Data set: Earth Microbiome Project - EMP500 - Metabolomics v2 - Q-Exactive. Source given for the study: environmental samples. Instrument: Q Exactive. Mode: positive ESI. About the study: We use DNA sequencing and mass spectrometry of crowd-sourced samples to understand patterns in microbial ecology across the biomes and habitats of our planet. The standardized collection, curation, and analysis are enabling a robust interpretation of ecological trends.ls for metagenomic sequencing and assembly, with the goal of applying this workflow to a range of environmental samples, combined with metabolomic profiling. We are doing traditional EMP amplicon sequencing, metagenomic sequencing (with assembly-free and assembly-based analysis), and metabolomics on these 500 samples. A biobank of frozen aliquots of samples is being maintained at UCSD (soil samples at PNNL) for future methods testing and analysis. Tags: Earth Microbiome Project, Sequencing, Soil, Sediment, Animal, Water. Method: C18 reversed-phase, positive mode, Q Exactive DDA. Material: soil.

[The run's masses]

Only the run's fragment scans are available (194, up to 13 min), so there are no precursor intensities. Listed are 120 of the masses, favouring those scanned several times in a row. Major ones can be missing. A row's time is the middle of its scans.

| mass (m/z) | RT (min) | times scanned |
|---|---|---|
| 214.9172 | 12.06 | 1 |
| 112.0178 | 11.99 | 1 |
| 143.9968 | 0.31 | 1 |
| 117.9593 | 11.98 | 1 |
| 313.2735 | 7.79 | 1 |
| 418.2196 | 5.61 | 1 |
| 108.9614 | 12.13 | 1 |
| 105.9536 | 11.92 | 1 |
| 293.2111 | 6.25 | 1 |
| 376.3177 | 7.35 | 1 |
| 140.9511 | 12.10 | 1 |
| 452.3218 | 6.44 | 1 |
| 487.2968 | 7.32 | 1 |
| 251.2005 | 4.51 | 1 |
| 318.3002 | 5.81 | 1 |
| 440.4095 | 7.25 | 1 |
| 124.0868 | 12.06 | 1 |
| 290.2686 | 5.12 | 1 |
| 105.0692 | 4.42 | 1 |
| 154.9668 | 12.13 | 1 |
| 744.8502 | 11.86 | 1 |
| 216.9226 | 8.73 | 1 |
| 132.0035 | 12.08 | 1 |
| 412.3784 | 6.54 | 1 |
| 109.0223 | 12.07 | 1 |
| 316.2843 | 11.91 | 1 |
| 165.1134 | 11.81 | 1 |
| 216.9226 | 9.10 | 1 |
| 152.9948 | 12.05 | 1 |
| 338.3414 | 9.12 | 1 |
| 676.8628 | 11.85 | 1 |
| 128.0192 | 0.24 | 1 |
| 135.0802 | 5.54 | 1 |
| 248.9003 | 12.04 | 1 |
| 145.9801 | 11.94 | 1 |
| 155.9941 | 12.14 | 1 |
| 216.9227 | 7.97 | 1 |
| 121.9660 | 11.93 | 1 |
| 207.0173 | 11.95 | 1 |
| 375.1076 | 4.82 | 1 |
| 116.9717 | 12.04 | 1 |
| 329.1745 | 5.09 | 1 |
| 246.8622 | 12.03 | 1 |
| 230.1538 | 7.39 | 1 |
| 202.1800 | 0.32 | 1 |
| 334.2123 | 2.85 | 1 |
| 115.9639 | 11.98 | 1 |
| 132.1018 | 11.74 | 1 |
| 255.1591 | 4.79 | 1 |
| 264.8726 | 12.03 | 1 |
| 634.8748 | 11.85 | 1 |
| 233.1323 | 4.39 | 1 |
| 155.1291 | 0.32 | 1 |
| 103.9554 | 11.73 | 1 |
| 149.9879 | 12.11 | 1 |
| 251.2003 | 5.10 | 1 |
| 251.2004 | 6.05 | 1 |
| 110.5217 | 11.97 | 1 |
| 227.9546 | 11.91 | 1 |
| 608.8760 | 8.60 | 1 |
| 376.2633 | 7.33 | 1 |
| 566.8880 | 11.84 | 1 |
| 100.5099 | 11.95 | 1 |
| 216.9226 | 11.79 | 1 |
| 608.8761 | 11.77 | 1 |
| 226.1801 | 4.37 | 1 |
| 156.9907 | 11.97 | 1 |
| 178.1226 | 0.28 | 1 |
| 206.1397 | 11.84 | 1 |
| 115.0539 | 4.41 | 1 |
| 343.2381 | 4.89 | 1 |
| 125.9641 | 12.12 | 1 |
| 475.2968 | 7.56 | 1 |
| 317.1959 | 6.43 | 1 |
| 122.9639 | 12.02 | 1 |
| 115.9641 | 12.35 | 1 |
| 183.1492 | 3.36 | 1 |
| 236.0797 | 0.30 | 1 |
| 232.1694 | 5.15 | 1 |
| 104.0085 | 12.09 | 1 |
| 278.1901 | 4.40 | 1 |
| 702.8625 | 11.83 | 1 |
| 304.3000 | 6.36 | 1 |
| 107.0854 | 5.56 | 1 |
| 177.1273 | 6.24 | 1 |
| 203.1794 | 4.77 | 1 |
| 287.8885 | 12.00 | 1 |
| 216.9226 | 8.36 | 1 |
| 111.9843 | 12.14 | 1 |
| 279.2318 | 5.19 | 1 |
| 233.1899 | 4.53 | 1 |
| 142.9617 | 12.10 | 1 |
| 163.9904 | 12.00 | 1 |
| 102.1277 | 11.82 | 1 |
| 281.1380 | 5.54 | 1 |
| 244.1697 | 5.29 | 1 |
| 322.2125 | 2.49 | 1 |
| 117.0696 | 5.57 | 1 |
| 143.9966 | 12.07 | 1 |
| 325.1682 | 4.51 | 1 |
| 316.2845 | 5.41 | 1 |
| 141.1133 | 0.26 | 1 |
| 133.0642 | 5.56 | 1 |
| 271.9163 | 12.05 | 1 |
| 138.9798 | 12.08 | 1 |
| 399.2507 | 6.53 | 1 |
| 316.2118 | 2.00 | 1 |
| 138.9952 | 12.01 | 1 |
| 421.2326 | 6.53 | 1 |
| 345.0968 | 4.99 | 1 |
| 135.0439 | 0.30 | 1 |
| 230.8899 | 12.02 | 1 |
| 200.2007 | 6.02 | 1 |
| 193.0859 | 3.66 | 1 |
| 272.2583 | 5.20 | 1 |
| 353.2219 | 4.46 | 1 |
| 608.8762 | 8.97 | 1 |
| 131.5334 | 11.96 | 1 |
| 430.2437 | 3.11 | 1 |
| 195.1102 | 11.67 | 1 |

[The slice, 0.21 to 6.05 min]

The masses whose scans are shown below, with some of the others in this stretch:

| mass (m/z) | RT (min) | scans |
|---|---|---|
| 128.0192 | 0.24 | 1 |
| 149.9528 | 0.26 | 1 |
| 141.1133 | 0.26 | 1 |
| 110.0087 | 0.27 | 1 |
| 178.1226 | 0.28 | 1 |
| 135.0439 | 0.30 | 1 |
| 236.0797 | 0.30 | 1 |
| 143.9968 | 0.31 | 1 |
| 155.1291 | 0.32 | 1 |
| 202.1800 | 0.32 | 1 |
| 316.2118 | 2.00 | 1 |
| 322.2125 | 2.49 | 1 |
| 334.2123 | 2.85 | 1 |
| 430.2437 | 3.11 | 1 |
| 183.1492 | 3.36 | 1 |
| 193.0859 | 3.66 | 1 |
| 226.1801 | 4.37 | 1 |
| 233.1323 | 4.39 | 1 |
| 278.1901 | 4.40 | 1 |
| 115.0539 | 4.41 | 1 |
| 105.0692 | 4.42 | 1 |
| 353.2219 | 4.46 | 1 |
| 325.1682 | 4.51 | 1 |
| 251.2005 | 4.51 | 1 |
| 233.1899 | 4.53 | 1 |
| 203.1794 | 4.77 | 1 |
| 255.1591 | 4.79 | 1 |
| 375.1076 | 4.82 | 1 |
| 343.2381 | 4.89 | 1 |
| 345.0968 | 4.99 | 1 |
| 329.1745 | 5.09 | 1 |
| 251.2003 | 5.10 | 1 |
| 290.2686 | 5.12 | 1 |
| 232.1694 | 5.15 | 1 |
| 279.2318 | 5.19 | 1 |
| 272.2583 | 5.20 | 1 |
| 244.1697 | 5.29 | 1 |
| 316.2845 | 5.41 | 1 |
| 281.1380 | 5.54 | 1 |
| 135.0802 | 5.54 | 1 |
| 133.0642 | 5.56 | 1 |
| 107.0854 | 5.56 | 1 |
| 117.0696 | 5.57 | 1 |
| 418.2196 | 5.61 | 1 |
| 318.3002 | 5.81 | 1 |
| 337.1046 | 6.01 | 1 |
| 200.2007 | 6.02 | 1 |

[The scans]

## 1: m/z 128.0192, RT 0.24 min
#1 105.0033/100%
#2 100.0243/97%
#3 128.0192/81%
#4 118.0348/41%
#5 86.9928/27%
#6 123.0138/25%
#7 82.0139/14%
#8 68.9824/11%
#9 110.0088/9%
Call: Likely magnesium adduct ion: MgC3H6NO3+.

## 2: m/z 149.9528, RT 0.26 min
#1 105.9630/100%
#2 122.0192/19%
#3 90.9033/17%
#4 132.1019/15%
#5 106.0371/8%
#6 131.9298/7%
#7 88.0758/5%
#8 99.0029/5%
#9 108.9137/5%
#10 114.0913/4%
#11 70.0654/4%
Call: Reads as inorganic or metal-containing ion. A better scan would help confirm this.

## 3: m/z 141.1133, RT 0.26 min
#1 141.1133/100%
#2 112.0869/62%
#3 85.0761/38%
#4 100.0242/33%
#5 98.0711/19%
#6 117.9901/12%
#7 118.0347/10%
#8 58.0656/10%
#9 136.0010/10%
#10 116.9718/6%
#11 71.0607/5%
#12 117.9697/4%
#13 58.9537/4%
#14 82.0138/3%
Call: [M+H]+ of C6H12N4; best candidate, uncertain: Methenamine, C1N2CN3CN1CN(C2)C3.
Peak assignments: m/z 58.0656 C3H8N+; m/z 71.0607 C3H7N2+; m/z 85.0761 C4H9N2+; m/z 98.0711 C4H8N3+; m/z 112.0869 C5H10N3+; m/z 141.1133 C6H13N4+ (precursor)
Ranked candidates for C6H12N4 [M+H]+: Methenamine, C1N2CN3CN1CN(C2)C3, p=59%; 1,3,5,7-tetrazatricyclo[5.1.1.13,5]decane, C1N2CN1CN1CN(C1)C2, p=19%; none of these, p=22%

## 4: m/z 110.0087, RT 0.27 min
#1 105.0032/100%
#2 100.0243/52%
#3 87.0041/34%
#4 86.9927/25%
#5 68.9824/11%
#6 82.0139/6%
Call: Likely magnesium adduct ion: MgC3H4NO2+.

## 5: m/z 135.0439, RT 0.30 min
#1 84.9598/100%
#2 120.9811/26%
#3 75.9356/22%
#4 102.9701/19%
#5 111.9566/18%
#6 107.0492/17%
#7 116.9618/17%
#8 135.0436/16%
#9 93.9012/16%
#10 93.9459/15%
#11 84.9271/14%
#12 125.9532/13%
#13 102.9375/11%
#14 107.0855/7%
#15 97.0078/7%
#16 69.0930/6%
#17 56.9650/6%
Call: Ion formula probably C8H7O2+. Much of the strong signal is not assigned to this ion.

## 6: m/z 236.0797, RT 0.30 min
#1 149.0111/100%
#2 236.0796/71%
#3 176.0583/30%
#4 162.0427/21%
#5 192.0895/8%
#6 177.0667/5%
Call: Ion formula probably C9H15KN3O2+. This ion alone may not settle the call.
Peak assignments: m/z 149.0111 C5H6KN2O+; m/z 162.0427 C6H9KN3+; m/z 176.0583 C7H11KN3+; m/z 192.0895 C8H15KN3+; m/z 236.0796 C9H15KN3O2+ (precursor)

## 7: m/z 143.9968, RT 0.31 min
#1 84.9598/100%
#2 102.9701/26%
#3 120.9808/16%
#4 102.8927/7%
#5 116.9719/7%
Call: Reads as inorganic or metal-containing ion.

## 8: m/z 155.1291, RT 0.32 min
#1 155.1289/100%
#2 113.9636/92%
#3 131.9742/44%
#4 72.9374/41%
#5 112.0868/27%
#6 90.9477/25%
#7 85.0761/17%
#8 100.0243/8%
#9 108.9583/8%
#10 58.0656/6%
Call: Composition C7H15N4+; not identified further. This ion alone may not settle the call. Much of the strong signal is not assigned to this ion.

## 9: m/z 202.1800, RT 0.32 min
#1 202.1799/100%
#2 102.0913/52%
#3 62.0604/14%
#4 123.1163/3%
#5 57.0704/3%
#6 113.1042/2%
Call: [M+H]+ of C11H23NO2, probably 4-Hydroxy-1-(2-hydroxyethyl)-2,2,6,6-tetramethylpiperidine, CC1(C)CC(O)CC(C)(C)N1CCO. Class: Piperidines.
Peak assignments: m/z 57.0704 C4H9+; m/z 62.0604 C2H8NO+; m/z 102.0913 C5H12NO+; m/z 123.1163 C9H15+; m/z 202.1799 C11H24NO2+ (precursor)
Ranked candidates for C11H23NO2 [M+H]+: 4-Hydroxy-1-(2-hydroxyethyl)-2,2,6,6-tetramethylpiperidine, CC1(C)CC(O)CC(C)(C)N1CCO, p=78%; 1-(2-hydroxyethyl)-2,2,5,6-tetramethylpiperidin-4-ol, CC1C(O)CC(C)(C)N(CCO)C1C, p=4%; 1-(2-hydroxyethyl)-2,2,5,5-tetramethylpiperidin-4-ol, CC1(C)CN(CCO)C(C)(C)CC1O, p=4%; none of these, p=14%

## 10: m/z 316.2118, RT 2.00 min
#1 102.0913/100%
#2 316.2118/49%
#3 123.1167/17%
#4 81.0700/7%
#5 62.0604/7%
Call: Likely formula C16H29NO5 ([M+H]+, ion C16H30NO5+).
Peak assignments: m/z 62.0604 C2H8NO+; m/z 81.0700 C6H9+; m/z 102.0913 C5H12NO+; m/z 123.1167 C9H15+; m/z 316.2118 C16H30NO5+ (precursor)

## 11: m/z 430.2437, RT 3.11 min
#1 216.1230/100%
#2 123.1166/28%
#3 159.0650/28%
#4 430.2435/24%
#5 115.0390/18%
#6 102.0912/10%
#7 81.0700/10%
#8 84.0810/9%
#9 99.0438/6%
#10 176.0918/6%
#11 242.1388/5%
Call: [M+H]+ of C21H35NO8, probably COC(=O)CCC(=O)OCCN1C(C)(C)CC(OC(=O)CCC(=O)OC)CC1(C)C. Class: Carboxylic acids and derivatives.
Peak assignments: m/z 81.0700 C6H9+; m/z 84.0810 C5H10N+ tetrahydropyridinium (piperidine type); m/z 99.0438 C5H7O2+; m/z 102.0912 C5H12NO+; m/z 115.0390 C5H7O3+; m/z 123.1166 C9H15+; m/z 159.0650 C7H11O4+; m/z 176.0918 C7H14NO4+; m/z 216.1230 C10H18NO4+; m/z 242.1388 C12H20NO4+; m/z 430.2435 C21H36NO8+ (precursor)
Ranked candidates for C21H35NO8 [M+H]+: COC(=O)CCC(=O)OCCN1C(C)(C)CC(OC(=O)CCC(=O)OC)CC1(C)C, p=77%; none of these, p=23%

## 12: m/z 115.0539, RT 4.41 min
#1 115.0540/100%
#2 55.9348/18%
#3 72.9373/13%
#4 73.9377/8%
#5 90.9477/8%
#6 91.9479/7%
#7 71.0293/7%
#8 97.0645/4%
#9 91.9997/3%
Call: Reads as inorganic or metal-containing ion. A better scan would help confirm this.

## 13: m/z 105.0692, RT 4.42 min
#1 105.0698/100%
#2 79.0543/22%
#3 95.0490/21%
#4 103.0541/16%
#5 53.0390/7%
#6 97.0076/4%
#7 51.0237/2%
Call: Composition C8H9+; not identified further.

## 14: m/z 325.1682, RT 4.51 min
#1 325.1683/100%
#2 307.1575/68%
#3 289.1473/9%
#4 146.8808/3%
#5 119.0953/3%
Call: Mass differences fit H2O to 307.1575, 2 H2O to 289.1473. Candidate ion formulas, none certain: C14H29O6S+, score 0.35. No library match.

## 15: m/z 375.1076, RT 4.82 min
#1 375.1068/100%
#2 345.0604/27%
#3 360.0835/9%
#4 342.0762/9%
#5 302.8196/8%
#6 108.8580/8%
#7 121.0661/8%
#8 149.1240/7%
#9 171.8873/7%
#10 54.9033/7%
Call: Likely formula C19H18O8 ([M+H]+, ion C19H19O8+).

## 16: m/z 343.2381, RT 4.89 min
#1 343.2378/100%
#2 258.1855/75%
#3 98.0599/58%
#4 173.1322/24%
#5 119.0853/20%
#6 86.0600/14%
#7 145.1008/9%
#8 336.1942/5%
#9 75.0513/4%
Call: Candidate ion formulas, none certain: C21H31N2O2+, score 0.90. The first would be C21H30N2O2 as [M+H]+. Assuming C21H31N2O2+: assigned product ions: 258.1855 C17H24NO+, 173.1322 C13H17+, 145.1008 C11H13+, 119.0853 C9H11+, 98.0599 C5H8NO+, 86.0600 C4H8NO+. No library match.

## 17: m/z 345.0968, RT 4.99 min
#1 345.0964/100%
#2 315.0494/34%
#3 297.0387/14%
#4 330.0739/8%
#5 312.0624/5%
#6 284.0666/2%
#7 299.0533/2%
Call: Tentatively Tenaxin I, COc1c(OC)c(O)c2c(=O)cc(-c3ccccc3O)oc2c1OC or a related isomer (C18H16O7, [M+H]+). Class: Flavonoids.
Peak assignments: m/z 297.0387 C16H9O6+; m/z 312.0624 C17H12O6+•; m/z 315.0494 C16H11O7+; m/z 330.0739 C17H14O7+•; m/z 345.0964 C18H17O7+ (precursor)

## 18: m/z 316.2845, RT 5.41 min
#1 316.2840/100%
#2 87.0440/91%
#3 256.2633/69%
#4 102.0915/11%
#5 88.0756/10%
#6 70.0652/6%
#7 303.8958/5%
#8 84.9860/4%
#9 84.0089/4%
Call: Tentatively 2-[dodecyl(2-hydroxyethyl)amino]ethyl acetate, CCCCCCCCCCCCN(CCO)CCOC(C)=O or a related isomer (C18H37NO3, [M+H]+).
Peak assignments: m/z 70.0652 C4H8N+; m/z 87.0440 C4H7O2+; m/z 88.0756 C4H10NO+; m/z 102.0915 C5H12NO+; m/z 256.2633 C16H34NO+; m/z 316.2840 C18H38NO3+ (precursor)
Ranked candidates for C18H37NO3 [M+H]+: 2-[dodecyl(2-hydroxyethyl)amino]ethyl acetate, CCCCCCCCCCCCN(CCO)CCOC(C)=O, p=35%; none of these, p=65%

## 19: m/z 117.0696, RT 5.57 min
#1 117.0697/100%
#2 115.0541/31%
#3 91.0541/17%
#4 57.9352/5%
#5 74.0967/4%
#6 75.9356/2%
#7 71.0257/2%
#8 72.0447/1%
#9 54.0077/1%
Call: Composition C9H9+; not identified further.

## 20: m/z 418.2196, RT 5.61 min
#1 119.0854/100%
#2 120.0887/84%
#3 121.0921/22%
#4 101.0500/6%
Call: Ion formula probably C21H33NNaO6+. This ion alone may not settle the call. Much of the strong signal is not assigned to this ion.

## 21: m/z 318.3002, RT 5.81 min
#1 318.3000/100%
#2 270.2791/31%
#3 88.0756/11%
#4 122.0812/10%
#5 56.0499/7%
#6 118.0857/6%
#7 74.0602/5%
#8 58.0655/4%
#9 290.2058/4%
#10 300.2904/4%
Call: Tentatively N,N-bis(2-hydroxyethyl)tetradecan-1-amine oxide, CCCCCCCCCCCCCC[N+]([O-])(CCO)CCO or a related isomer (C18H39NO3, [M+H]+). Class: Organonitrogen compounds.
Peak assignments: m/z 56.0499 C3H6N+; m/z 58.0655 C3H8N+; m/z 74.0602 C3H8NO+; m/z 88.0756 C4H10NO+; m/z 118.0857 C5H12NO2+; m/z 122.0812 C4H12NO3+; m/z 270.2791 C17H36NO+; m/z 300.2904 C18H38NO2+; m/z 318.3000 C18H40NO3+ (precursor)

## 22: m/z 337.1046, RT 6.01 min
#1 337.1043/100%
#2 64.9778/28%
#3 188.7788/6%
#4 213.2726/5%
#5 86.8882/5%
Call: Ion formula probably C18H18NaO5+. A better scan would help confirm this.

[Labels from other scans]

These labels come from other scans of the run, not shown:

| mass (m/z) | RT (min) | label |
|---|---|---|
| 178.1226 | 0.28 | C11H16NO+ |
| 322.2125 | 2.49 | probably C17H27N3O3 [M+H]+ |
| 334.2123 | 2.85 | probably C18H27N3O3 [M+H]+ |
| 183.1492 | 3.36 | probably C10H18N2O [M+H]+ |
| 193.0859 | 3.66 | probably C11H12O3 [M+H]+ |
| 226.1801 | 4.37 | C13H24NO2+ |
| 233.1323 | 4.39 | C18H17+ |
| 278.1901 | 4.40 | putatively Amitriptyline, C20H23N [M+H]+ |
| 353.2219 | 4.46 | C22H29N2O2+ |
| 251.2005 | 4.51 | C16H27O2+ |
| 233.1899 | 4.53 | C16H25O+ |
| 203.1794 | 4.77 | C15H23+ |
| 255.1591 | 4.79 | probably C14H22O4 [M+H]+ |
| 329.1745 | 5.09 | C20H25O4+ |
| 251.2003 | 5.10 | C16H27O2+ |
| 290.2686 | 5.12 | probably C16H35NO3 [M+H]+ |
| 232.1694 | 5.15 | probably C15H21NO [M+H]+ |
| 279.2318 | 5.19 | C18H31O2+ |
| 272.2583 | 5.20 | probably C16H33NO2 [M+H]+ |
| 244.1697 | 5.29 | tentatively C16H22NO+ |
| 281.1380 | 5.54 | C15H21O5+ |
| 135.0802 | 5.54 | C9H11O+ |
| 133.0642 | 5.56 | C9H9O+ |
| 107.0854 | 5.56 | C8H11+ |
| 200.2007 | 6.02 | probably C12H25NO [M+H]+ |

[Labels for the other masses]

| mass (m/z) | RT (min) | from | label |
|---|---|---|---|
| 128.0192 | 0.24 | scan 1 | probably a magnesium adduct ion |
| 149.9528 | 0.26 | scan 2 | probably an inorganic or metal-containing ion |
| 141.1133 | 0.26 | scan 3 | tentatively Methenamine, C6H12N4 [M+H]+, usually a lab contaminant |
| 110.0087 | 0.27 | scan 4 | probably a magnesium adduct ion |
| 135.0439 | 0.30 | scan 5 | tentatively C8H7O2+ (the spectrum may be mixed) |
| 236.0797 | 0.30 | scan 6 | tentatively C9H15KN3O2+ |
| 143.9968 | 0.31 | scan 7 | probably an inorganic or metal-containing ion |
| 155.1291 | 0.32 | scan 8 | probably C7H15N4+ (the spectrum may be mixed) |
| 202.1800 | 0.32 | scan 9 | likely 4-Hydroxy-1-(2-hydroxyethyl)-2,2,6,6-tetramethylpiperidine, C11H23NO2 [M+H]+, usually a lab contaminant |
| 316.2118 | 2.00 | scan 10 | probably C16H29NO5 [M+H]+ |
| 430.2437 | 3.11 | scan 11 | likely COC(=O)CCC(=O)OCCN1C(C)(C)CC(OC(=O)CCC(=O)OC)CC1(C)C, C21H35NO8 [M+H]+, usually a lab contaminant |
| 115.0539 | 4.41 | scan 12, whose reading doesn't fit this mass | unassigned |
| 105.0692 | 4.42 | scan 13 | probably C8H9+ |
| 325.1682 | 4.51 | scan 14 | unassigned |
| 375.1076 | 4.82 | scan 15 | probably C19H18O8 [M+H]+ |
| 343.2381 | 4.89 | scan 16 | unassigned |
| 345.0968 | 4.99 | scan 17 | tentatively Tenaxin I or an isomer, C18H16O7 [M+H]+ |
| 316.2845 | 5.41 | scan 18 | tentatively 2-[dodecyl(2-hydroxyethyl)amino]ethyl acetate or an isomer, C18H37NO3 [M+H]+, usually a lab contaminant |
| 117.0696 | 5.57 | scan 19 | probably C9H9+ |
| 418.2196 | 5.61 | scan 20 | tentatively C21H33NNaO6+ (the spectrum may be mixed) |
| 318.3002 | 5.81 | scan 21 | tentatively N,N-bis(2-hydroxyethyl)tetradecan-1-amine oxide or an isomer, C18H39NO3 [M+H]+, usually a lab contaminant |
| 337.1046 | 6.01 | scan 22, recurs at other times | tentatively C18H18NaO5+ (perhaps background, or a peak's tail) |